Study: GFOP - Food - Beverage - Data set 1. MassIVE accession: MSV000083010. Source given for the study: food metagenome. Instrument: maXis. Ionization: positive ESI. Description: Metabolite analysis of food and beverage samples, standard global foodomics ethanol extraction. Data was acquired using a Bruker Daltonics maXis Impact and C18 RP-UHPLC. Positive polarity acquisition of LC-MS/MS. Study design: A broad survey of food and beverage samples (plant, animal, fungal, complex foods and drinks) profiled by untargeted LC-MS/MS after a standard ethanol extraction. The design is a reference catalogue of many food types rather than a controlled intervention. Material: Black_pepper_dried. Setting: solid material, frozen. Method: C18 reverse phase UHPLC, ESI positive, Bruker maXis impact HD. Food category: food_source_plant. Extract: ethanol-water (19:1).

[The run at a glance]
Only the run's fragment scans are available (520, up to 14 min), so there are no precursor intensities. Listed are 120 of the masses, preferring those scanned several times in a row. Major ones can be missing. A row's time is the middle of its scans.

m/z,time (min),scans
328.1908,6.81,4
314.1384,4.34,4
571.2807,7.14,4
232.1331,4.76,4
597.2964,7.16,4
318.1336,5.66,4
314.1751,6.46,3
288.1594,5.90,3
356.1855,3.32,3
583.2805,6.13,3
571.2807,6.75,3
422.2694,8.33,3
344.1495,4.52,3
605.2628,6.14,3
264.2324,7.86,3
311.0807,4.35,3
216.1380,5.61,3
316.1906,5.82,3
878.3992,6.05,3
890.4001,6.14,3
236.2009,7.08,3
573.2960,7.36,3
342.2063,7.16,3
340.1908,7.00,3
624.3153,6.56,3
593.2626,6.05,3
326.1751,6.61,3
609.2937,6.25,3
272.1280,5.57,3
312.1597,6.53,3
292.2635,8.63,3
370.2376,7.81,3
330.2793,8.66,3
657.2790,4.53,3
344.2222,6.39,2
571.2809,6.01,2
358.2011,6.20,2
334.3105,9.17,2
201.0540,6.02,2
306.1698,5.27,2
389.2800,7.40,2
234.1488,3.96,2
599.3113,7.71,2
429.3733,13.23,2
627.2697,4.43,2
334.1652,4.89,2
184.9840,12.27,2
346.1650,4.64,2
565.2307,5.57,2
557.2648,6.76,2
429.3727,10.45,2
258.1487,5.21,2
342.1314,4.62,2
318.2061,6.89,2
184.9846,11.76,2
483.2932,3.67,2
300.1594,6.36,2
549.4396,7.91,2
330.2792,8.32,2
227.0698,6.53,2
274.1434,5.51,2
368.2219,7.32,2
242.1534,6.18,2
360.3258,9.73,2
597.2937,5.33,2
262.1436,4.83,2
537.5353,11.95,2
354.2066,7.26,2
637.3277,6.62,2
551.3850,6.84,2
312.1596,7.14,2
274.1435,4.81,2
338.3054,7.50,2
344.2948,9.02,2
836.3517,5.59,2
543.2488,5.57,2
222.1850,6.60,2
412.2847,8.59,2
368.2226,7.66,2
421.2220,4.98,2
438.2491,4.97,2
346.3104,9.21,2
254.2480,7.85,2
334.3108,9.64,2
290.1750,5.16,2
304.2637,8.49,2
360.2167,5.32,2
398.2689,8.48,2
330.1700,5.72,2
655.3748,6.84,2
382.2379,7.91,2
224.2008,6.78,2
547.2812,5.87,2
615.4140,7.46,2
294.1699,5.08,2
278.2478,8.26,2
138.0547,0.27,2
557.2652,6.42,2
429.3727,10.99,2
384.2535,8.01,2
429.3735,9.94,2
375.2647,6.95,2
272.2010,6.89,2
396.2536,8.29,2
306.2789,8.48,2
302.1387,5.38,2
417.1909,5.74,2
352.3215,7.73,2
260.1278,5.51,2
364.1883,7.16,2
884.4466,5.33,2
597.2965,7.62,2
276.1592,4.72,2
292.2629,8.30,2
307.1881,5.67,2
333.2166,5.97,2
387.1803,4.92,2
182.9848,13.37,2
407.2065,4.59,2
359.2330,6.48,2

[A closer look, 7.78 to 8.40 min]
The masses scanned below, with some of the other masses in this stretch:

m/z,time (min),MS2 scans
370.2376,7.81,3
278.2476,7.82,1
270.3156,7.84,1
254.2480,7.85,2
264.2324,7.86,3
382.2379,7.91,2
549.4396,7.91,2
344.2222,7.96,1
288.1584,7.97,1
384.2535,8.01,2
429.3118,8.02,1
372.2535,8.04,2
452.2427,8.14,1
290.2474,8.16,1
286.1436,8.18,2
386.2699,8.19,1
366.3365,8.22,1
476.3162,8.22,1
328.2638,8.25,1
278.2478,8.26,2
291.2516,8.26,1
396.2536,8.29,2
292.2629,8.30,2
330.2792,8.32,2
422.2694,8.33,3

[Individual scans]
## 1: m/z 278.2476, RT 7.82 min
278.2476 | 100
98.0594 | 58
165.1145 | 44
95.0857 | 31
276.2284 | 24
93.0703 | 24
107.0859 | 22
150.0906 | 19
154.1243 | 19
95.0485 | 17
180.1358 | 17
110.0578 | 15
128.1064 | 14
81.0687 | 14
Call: A weak lead: FA 14:3 amide of isobutylamine, C18H31NO, [M+H]+. Estimated probability 0.60.
Peak assignments: 278.2476: C18H32NO+ precursor; 165.1145: C10H15NO+•; 150.0906: C9H12NO+ (C9H20 lost); 128.1064: C7H14NO+ (C11H18 lost); 107.0859: C8H11+ (C10H21NO lost); 98.0594: C5H8NO+ (C13H24 lost); 95.0857: C7H11+ (C11H21NO lost); 95.0485: C6H7O+ (C12H25N lost); 93.0703: C7H9+ (C11H23NO lost); 81.0687: C6H9+ (C12H23NO lost)

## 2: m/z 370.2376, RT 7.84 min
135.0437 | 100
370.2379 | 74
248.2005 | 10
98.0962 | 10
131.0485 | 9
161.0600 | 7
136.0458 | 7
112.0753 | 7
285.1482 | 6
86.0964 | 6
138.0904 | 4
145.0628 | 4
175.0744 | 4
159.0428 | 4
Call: Tentatively O=C(C=CCCCCCCC=Cc1ccc2c(c1)OCO2)N1CCCCC1 (C23H31NO3, [M+H]+). Estimated probability 0.59. Class: Benzodioxoles.
Peak assignments: 370.2379: C23H32NO3+ precursor; 285.1482: C18H21O3+ (C5H11N lost); 248.2005: C16H26NO+ (C7H6O2 lost); 161.0600: C10H9O2+; 138.0904: C8H12NO+; 131.0485: C9H7O+; 112.0753: C6H10NO+; 98.0962: C6H12N+; 86.0964: C5H12N+
Chance of each structure for C23H31NO3 [M+H]+: O=C(C=CCCCCCCC=Cc1ccc2c(c1)OCO2)N1CCCCC1 59%; not listed 41%

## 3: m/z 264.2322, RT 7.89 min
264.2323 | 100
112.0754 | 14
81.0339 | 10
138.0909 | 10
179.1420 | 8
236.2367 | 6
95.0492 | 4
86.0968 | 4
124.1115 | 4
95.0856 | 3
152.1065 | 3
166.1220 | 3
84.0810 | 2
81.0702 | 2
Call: The ion is C17H30NO+. Estimated probability 1.00.
Peak assignments: 264.2323: C17H30NO+ precursor; 236.2367: C16H30N+ (CO lost); 179.1420: C12H19O+ (C5H11N lost); 166.1220: C10H16NO+ (C7H14 lost); 152.1065: C9H14NO+ (C8H16 lost); 138.0909: C8H12NO+ (C9H18 lost); 124.1115: C8H14N+ (C9H16O lost); 112.0754: C6H10NO+ (C11H20 lost); 95.0856: C7H11+ (C10H19NO lost); 95.0492: C6H7O+ (C11H23N lost); 86.0968: C5H12N+ (C12H18O lost); 84.0810: C5H10N+ (C12H20O lost); 81.0702: C6H9+ (C11H21NO lost); 81.0339: C5H5O+ (C12H25N lost)

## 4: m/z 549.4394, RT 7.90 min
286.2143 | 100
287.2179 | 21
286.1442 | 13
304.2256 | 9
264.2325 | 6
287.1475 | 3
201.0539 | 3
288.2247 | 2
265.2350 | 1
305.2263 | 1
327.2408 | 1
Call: A weak lead: FA 12:2 amide of piperidine, C17H29NO, [2M+Na]+. Another ion of the same compound would help confirm this. Estimated probability 0.69.
Peak assignments: 304.2256: C19H30NO2+; 286.2143: C17H29NNaO+; 264.2325: C17H30NO+

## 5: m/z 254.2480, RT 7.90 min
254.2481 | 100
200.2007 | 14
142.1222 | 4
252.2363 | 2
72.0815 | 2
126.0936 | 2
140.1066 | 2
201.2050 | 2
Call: The ion is C16H32NO+. Estimated probability 0.99.
Peak assignments: 254.2481: C16H32NO+ precursor; 200.2007: C12H26NO+ (C4H6 lost); 142.1222: C8H16NO+ (C8H16 lost); 140.1066: C8H14NO+ (C8H18 lost); 72.0815: C4H10N+ (C12H22O lost)

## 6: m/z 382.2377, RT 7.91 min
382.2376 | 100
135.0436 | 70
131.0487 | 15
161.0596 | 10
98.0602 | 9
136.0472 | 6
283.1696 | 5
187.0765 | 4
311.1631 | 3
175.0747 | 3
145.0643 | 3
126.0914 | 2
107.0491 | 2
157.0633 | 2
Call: [M+H]+ of C24H31NO3; a weak lead is O=C(C=CC=CCCCCCCC=Cc1ccc2c(c1)OCO2)N1CCCC1 or something close to it. Estimated probability 0.60. Class: Benzodioxoles.
Peak assignments: 382.2376: C24H32NO3+ precursor; 311.1631: C20H23O3+ (C4H9N lost); 283.1696: C19H23O2+ (C5H9NO lost); 175.0747: C11H11O2+; 161.0596: C10H9O2+; 131.0487: C9H7O+; 98.0602: C5H8NO+

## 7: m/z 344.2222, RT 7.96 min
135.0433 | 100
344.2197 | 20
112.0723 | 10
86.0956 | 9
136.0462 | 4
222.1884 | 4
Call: C21H29NO3, seen as [M+H]+. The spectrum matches Piperolein B, O=C(CCCCCCC=Cc1ccc2c(c1)OCO2)N1CCCCC1 (MSI level 2). Regioisomers cannot be ruled out by MS2.
Peak assignments: 344.2197: C21H30NO3+ precursor; 86.0956: C5H12N+ (piece *N1CCCCC1)

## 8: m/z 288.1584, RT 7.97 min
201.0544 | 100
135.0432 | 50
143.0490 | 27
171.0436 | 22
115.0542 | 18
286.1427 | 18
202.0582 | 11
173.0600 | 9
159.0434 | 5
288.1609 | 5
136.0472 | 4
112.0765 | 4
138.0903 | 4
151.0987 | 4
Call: The ion is C17H22NO3+. Estimated probability 1.00. Class: Benzodioxoles.
Peak assignments: 288.1609: C17H22NO3+ precursor; 201.0544: C12H9O3+ (C5H13N lost); 173.0600: C11H9O2+ (C6H13NO lost); 171.0436: C11H7O2+ (C6H15NO lost); 159.0434: C10H7O2+ (C7H15NO lost); 143.0490: C10H7O+ (C7H15NO2 lost); 115.0542: C9H7+ (C8H15NO3 lost)

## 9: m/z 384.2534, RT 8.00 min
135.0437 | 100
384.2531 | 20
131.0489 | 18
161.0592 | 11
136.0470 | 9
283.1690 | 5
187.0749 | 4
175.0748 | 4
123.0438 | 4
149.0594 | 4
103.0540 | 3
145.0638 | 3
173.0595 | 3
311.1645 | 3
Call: C24H33NO3, seen as [M+H]+. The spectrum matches guineensine, CC(C)CNC(=O)C=CC=CCCCCCCC=Cc1ccc2c(c1)OCO2 (MSI level 2). Chain isomers are possible. Compound class: Benzodioxoles.
Peak assignments: 384.2531: C24H34NO3+ precursor; 283.1690: C19H23O2+ (C5H11NO lost); 187.0749: C12H11O2+ (C12H23NO lost); 175.0748: C11H11O2+; 173.0595: C11H9O2+; 161.0592: C10H9O2+; 149.0594: C9H9O2+; 145.0638: C10H9O+; 131.0489: C9H7O+; 123.0438: C7H7O2+; 103.0540: C8H7+

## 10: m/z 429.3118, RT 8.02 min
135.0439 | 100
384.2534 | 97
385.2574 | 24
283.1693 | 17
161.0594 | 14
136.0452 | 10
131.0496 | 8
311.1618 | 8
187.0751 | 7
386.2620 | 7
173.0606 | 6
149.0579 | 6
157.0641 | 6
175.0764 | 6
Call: Tentative composition C26H41N2O3+. Estimated probability 0.54.
Peak assignments: 384.2534: C24H34NO3+ (C2H7N lost); 283.1693: C19H23O2+ (C7H18N2O lost); 187.0751: C12H11O2+; 161.0594: C10H9O2+; 157.0641: C11H9O+; 131.0496: C9H7O+

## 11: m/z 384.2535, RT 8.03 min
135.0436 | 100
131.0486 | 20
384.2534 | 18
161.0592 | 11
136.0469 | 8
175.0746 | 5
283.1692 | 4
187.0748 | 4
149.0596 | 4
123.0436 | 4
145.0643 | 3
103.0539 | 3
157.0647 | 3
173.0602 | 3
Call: C24H33NO3, seen as [M+H]+. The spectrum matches guineensine, CC(C)CNC(=O)C=CC=CCCCCCCC=Cc1ccc2c(c1)OCO2 (MSI level 2). Chain, branch and double-bond positions are not determined.
Peak assignments: 384.2534: C24H34NO3+ precursor; 283.1692: C19H23O2+ (C5H11NO lost); 187.0748: C12H11O2+ (C12H23NO lost); 175.0746: C11H11O2+; 173.0602: C11H9O2+; 161.0592: C10H9O2+; 157.0647: C11H9O+; 149.0596: C9H9O2+; 145.0643: C10H9O+; 131.0486: C9H7O+; 123.0436: C7H7O2+; 103.0539: C8H7+

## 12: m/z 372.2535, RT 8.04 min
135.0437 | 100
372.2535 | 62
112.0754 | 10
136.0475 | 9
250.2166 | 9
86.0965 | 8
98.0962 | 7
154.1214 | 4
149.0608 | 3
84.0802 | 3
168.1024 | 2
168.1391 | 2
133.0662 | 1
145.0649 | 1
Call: Ion C23H34NO3+, likely [M+H]+ of C23H33NO3; structure open. Estimated probability 0.99. Class: Benzodioxoles.
Peak assignments: 372.2535: C23H34NO3+ precursor; 250.2166: C16H28NO+ (C7H6O2 lost); 154.1214: C9H16NO+; 112.0754: C6H10NO+; 98.0962: C6H12N+; 86.0965: C5H12N+
Chance of each structure for C23H33NO3 [M+H]+: 11-(1,3-benzodioxol-5-yl)-1-piperidin-1-ylundec-10-en-1-one, O=C(CCCCCCCCC=Cc1ccc2c(c1)OCO2)N1CCCCC1 (in silico) 22%; not listed 78%

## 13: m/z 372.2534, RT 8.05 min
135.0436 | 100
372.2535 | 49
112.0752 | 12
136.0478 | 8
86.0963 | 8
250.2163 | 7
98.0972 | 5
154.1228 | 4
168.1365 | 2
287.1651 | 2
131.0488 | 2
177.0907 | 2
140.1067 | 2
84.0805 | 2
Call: Ion C23H34NO3+, likely [M+H]+ of C23H33NO3; structure open. Estimated probability 0.99. Class: Benzodioxoles.
Peak assignments: 372.2535: C23H34NO3+ precursor; 250.2163: C16H28NO+ (C7H6O2 lost); 154.1228: C9H16NO+; 112.0752: C6H10NO+; 86.0963: C5H12N+
Chance of each structure for C23H33NO3 [M+H]+: 11-(1,3-benzodioxol-5-yl)-1-piperidin-1-ylundec-10-en-1-one, O=C(CCCCCCCCC=Cc1ccc2c(c1)OCO2)N1CCCCC1 (in silico) 22%; not listed 78%

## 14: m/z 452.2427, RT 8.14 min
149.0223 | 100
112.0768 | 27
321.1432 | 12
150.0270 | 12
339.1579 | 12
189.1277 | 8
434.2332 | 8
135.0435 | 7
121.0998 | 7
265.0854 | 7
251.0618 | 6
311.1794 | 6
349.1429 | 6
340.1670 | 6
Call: The ion is C27H34NO5+. Estimated probability 0.92.
Peak assignments: 434.2332: C27H32NO4+ (H2O lost); 349.1429: C22H21O4+ (C5H13NO lost); 339.1579: C21H23O4+ (C6H11NO lost); 311.1794: C24H23+; 265.0854: C17H13O3+ (C10H21NO2 lost); 189.1277: C13H17O+; 149.0223: C8H5O3+

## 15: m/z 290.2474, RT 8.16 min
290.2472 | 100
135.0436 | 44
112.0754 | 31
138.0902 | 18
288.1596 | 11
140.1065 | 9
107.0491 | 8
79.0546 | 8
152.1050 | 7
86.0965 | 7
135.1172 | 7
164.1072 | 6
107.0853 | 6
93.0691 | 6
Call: The ion is C19H32NO+. Estimated probability 0.96.
Peak assignments: 290.2472: C19H32NO+ precursor; 164.1072: C10H14NO+ (C9H18 lost); 140.1065: C8H14NO+ (C11H18 lost); 138.0902: C8H12NO+ (C11H20 lost); 135.1172: C10H15+ (C9H17NO lost); 112.0754: C6H10NO+ (C13H22 lost); 107.0853: C8H11+ (C11H21NO lost); 107.0491: C7H7O+ (C12H25N lost); 93.0691: C7H9+ (C12H23NO lost); 86.0965: C5H12N+; 79.0546: C6H7+

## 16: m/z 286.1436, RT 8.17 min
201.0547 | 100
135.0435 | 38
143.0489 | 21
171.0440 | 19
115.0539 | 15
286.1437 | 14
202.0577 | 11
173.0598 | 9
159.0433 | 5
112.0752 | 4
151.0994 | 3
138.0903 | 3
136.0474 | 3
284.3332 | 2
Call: [M+H]+, C17H19NO3, O=C(C=CC=Cc1ccc2c(c1)OCO2)N1CCCCC1, Piperine [level 2].
Peak assignments: 286.1437: C17H20NO3+ precursor; 201.0547: C12H9O3+ (piece *C(=O)C=CC=Cc1ccc2c(c1)OCO2); 173.0598: C11H9O2+ (piece *C=CC=Cc1ccc2c(c1)OCO2); 171.0440: C11H7O2+ (C6H13NO lost); 159.0433: C10H7O2+ (C7H13NO lost); 143.0489: C10H7O+ (C7H13NO2 lost); 115.0539: C9H7+ (C8H13NO3 lost); 112.0752: C6H10NO+ (piece *C(=O)N1CCCCC1)

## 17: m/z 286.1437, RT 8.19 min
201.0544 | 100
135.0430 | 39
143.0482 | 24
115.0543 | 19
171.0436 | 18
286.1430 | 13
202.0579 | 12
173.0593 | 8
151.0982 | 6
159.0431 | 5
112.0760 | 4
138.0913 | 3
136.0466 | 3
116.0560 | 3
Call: Piperine, C17H19NO3, [M+H]+, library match (level 2). SMILES O=C(C=CC=Cc1ccc2c(c1)OCO2)N1CCCCC1.
Peak assignments: 286.1430: C17H20NO3+ precursor; 201.0544: C12H9O3+ (piece *C(=O)C=CC=Cc1ccc2c(c1)OCO2); 173.0593: C11H9O2+ (piece *C=CC=Cc1ccc2c(c1)OCO2); 171.0436: C11H7O2+ (C6H13NO lost); 159.0431: C10H7O2+ (C7H13NO lost); 143.0482: C10H7O+ (C7H13NO2 lost); 115.0543: C9H7+ (C8H13NO3 lost); 112.0760: C6H10NO+ (piece *C(=O)N1CCCCC1)

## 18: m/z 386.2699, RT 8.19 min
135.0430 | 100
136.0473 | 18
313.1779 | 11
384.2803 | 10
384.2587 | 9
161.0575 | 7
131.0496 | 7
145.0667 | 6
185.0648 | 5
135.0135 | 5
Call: Tentative composition C24H36NO3+. A better scan would help confirm this. Estimated probability 0.70.
Peak assignments: 313.1779: C20H25O3+ (C4H11N lost); 131.0496: C9H7O+

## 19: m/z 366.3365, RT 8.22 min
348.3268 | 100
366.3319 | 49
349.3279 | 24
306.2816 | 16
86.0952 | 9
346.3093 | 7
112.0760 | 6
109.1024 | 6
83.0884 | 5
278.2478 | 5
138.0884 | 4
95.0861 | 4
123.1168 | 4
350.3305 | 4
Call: The ion is C23H44NO2+.

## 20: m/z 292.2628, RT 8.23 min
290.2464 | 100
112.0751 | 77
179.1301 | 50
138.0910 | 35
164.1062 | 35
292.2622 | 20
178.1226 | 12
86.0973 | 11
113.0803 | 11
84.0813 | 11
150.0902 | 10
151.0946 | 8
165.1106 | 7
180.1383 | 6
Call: Ion C19H34NO+, likely [M+H]+ of C19H33NO; structure open. Estimated probability 0.95.
Peak assignments: 292.2622: C19H34NO+ precursor; 180.1383: C11H18NO+ (C8H16 lost); 179.1301: C11H17NO+•; 178.1226: C11H16NO+ (C8H18 lost); 164.1062: C10H14NO+ (C9H20 lost); 150.0902: C9H12NO+ (C10H22 lost); 138.0910: C8H12NO+ (C11H22 lost); 112.0751: C6H10NO+ (C13H24 lost); 84.0813: C5H10N+

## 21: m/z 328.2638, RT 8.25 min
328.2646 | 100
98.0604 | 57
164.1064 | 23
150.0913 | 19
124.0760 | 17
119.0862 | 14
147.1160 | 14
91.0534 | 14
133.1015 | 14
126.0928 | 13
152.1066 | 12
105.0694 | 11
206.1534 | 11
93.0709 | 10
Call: Formula candidates: C22H34NO+ 0.82. Under C22H34NO+: assigned ions: 206.1534 C13H20NO+, 164.1064 C10H14NO+, 152.1066 C9H14NO+, 150.0913 C9H12NO+, 147.1160 C11H15+, 133.1015 C10H13+, 124.0760 C7H10NO+, 119.0862 C9H11+, 105.0694 C8H9+, 98.0604 C5H8NO+, 91.0534 C7H7+. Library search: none.

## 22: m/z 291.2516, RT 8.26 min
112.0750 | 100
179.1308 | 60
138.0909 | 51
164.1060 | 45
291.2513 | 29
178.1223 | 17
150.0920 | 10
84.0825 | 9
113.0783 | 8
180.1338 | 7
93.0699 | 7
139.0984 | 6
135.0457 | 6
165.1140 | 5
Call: No confident formula. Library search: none.

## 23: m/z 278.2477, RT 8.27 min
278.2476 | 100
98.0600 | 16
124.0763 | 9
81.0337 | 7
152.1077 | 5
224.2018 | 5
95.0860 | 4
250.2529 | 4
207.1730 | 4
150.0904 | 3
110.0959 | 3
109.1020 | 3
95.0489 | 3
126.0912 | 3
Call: A weak lead: FA 14:2 amide of pyrrolidine, C18H31NO, [M+H]+. Estimated probability 0.56.
Peak assignments: 278.2476: C18H32NO+ precursor; 250.2529: C17H32N+ (CO lost); 207.1730: C14H23O+ (C4H9N lost); 150.0904: C9H12NO+ (C9H20 lost); 126.0912: C7H12NO+ (C11H20 lost); 124.0763: C7H10NO+ (C11H22 lost); 110.0959: C7H12N+ (C11H20O lost); 98.0600: C5H8NO+ (C13H24 lost); 95.0860: C7H11+ (C11H21NO lost); 95.0489: C6H7O+ (C12H25N lost); 81.0337: C5H5O+ (C13H27N lost)

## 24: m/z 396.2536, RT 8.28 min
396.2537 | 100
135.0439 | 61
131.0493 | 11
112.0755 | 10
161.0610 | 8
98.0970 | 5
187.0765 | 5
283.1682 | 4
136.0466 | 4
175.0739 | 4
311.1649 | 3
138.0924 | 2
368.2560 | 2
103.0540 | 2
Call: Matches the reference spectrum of Piperchabamide c. Formula C25H33NO3, ion [M+H]+, structure O=C(C=CC=CCCCCCCC=Cc1ccc2c(c1)OCO2)N1CCCCC1. The spectrum does not place double bonds or branches. (Organoheterocyclic compounds > Benzodioxoles).
Peak assignments: 396.2537: C25H34NO3+ precursor; 368.2560: C24H34NO2+ (CO lost); 283.1682: C19H23O2+ (C6H11NO lost); 131.0493: C9H7O+; 112.0755: C6H10NO+; 103.0540: C8H7+; 98.0970: C6H12N+

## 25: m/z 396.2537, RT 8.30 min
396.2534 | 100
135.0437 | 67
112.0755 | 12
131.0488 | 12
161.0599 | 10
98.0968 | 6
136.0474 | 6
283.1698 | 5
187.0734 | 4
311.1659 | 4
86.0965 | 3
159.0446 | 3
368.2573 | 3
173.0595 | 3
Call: Putatively Piperchabamide c (C25H33NO3, [M+H]+): O=C(C=CC=CCCCCCCC=Cc1ccc2c(c1)OCO2)N1CCCCC1 Chain isomers are possible. Compound class: Organoheterocyclic compounds > Benzodioxoles.
Peak assignments: 396.2534: C25H34NO3+ precursor; 368.2573: C24H34NO2+ (CO lost); 173.0595: C11H9O2+; 161.0599: C10H9O2+; 159.0446: C10H7O2+; 131.0488: C9H7O+; 112.0755: C6H10NO+; 98.0968: C6H12N+; 86.0965: C5H12N+

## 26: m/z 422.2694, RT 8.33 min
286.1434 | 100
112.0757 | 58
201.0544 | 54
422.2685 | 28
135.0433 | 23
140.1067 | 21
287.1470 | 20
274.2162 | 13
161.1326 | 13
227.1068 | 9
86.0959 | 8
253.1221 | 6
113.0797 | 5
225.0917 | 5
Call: Tentative composition C27H36NO3+. Estimated probability 0.59.
Peak assignments: 422.2685: C27H36NO3+ precursor; 286.1434: C17H20NO3+ (C10H16 lost); 274.2162: C18H28NO+ (C9H8O2 lost); 253.1221: C17H17O2+ (C10H19NO lost); 227.1068: C15H15O2+ (C12H21NO lost); 201.0544: C12H9O3+; 161.1326: C12H17+; 140.1067: C8H14NO+; 112.0757: C6H10NO+; 86.0959: C5H12N+

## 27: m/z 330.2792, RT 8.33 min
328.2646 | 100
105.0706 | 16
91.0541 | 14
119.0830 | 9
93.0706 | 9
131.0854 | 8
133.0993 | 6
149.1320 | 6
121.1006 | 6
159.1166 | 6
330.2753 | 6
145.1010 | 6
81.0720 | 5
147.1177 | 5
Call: By mass alone: 159.1166 C12H15+, 149.1320 C11H17+, 145.1010 C11H13+, 131.0854 C10H11+, 121.1006 C9H13+, 91.0541 C7H7+. No confident formula. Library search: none.

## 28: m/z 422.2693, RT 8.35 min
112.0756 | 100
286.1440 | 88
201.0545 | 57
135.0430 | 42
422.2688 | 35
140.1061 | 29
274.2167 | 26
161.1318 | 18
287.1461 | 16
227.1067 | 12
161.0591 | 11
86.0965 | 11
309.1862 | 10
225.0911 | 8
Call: Tentative composition C27H36NO3+. Estimated probability 0.59.
Peak assignments: 422.2688: C27H36NO3+ precursor; 286.1440: C17H20NO3+ (C10H16 lost); 274.2167: C18H28NO+ (C9H8O2 lost); 227.1067: C15H15O2+ (C12H21NO lost); 225.0911: C15H13O2+ (C12H23NO lost); 201.0545: C12H9O3+; 161.1318: C12H17+; 161.0591: C10H9O2+; 140.1061: C8H14NO+; 112.0756: C6H10NO+; 86.0965: C5H12N+

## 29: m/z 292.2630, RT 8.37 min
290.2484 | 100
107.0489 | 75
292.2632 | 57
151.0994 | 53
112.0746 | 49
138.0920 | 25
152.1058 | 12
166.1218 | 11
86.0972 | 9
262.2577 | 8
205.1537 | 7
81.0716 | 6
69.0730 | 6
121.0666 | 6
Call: Ion C19H34NO+, likely [M+H]+ of C19H33NO; structure open. Estimated probability 0.87.
Peak assignments: 292.2632: C19H34NO+ precursor; 166.1218: C10H16NO+ (C9H18 lost); 152.1058: C9H14NO+ (C10H20 lost); 151.0994: C9H13NO+•; 112.0746: C6H10NO+ (C13H24 lost); 107.0489: C7H7O+ (C12H27N lost); 86.0972: C5H12N+

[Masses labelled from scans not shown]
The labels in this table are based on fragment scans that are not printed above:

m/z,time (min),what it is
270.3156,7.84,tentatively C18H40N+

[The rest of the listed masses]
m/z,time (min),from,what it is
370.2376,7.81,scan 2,"tentatively O=C(C=CCCCCCCC=Cc1ccc2c(c1)OCO2)N1CCCCC1, C23H31NO3 [M+H]+"
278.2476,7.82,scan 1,"tentatively FA 14:3 amide of isobutylamine, C18H31NO [M+H]+"
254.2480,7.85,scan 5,C16H32NO+
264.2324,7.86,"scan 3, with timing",probably [M+H]+ of the molecule that gives 549.4396 (tentatively FA 12:2 amide of piperidine)
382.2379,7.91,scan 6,"tentatively O=C(C=CC=CCCCCCCC=Cc1ccc2c(c1)OCO2)N1CCCC1 or an isomer, C24H31NO3 [M+H]+"
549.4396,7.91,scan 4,"tentatively FA 12:2 amide of piperidine, C17H29NO [2M+Na]+"
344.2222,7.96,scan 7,"putatively Piperolein B, C21H29NO3 [M+H]+"
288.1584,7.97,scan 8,C17H22NO3+
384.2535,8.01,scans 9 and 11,"putatively guineensine or an isomer, C24H33NO3 [M+H]+"
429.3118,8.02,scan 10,tentatively C26H41N2O3+
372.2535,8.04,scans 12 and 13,probably C23H33NO3 [M+H]+
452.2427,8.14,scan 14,C27H34NO5+
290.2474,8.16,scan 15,C19H32NO+
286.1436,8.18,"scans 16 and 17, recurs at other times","putatively Piperine, C17H19NO3 [M+H]+ (perhaps background, or a peak's tail)"
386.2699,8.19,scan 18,tentatively C24H36NO3+
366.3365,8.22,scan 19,probably C23H44NO2+
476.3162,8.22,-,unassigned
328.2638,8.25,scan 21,unassigned
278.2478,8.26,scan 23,"tentatively FA 14:2 amide of pyrrolidine, C18H31NO [M+H]+"
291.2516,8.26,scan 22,unassigned
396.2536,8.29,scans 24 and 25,"putatively Piperchabamide c or an isomer, C25H33NO3 [M+H]+"
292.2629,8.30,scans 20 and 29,probably C19H33NO [M+H]+
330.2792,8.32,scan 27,unassigned
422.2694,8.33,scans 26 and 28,tentatively C27H36NO3+

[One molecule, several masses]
- At 7.91 min, 2 masses probably come from one molecule, tentatively FA 12:2 amide of piperidine (C17H29NO): 549.4396 [2M+Na]+ and 264.2324 [M+H]+.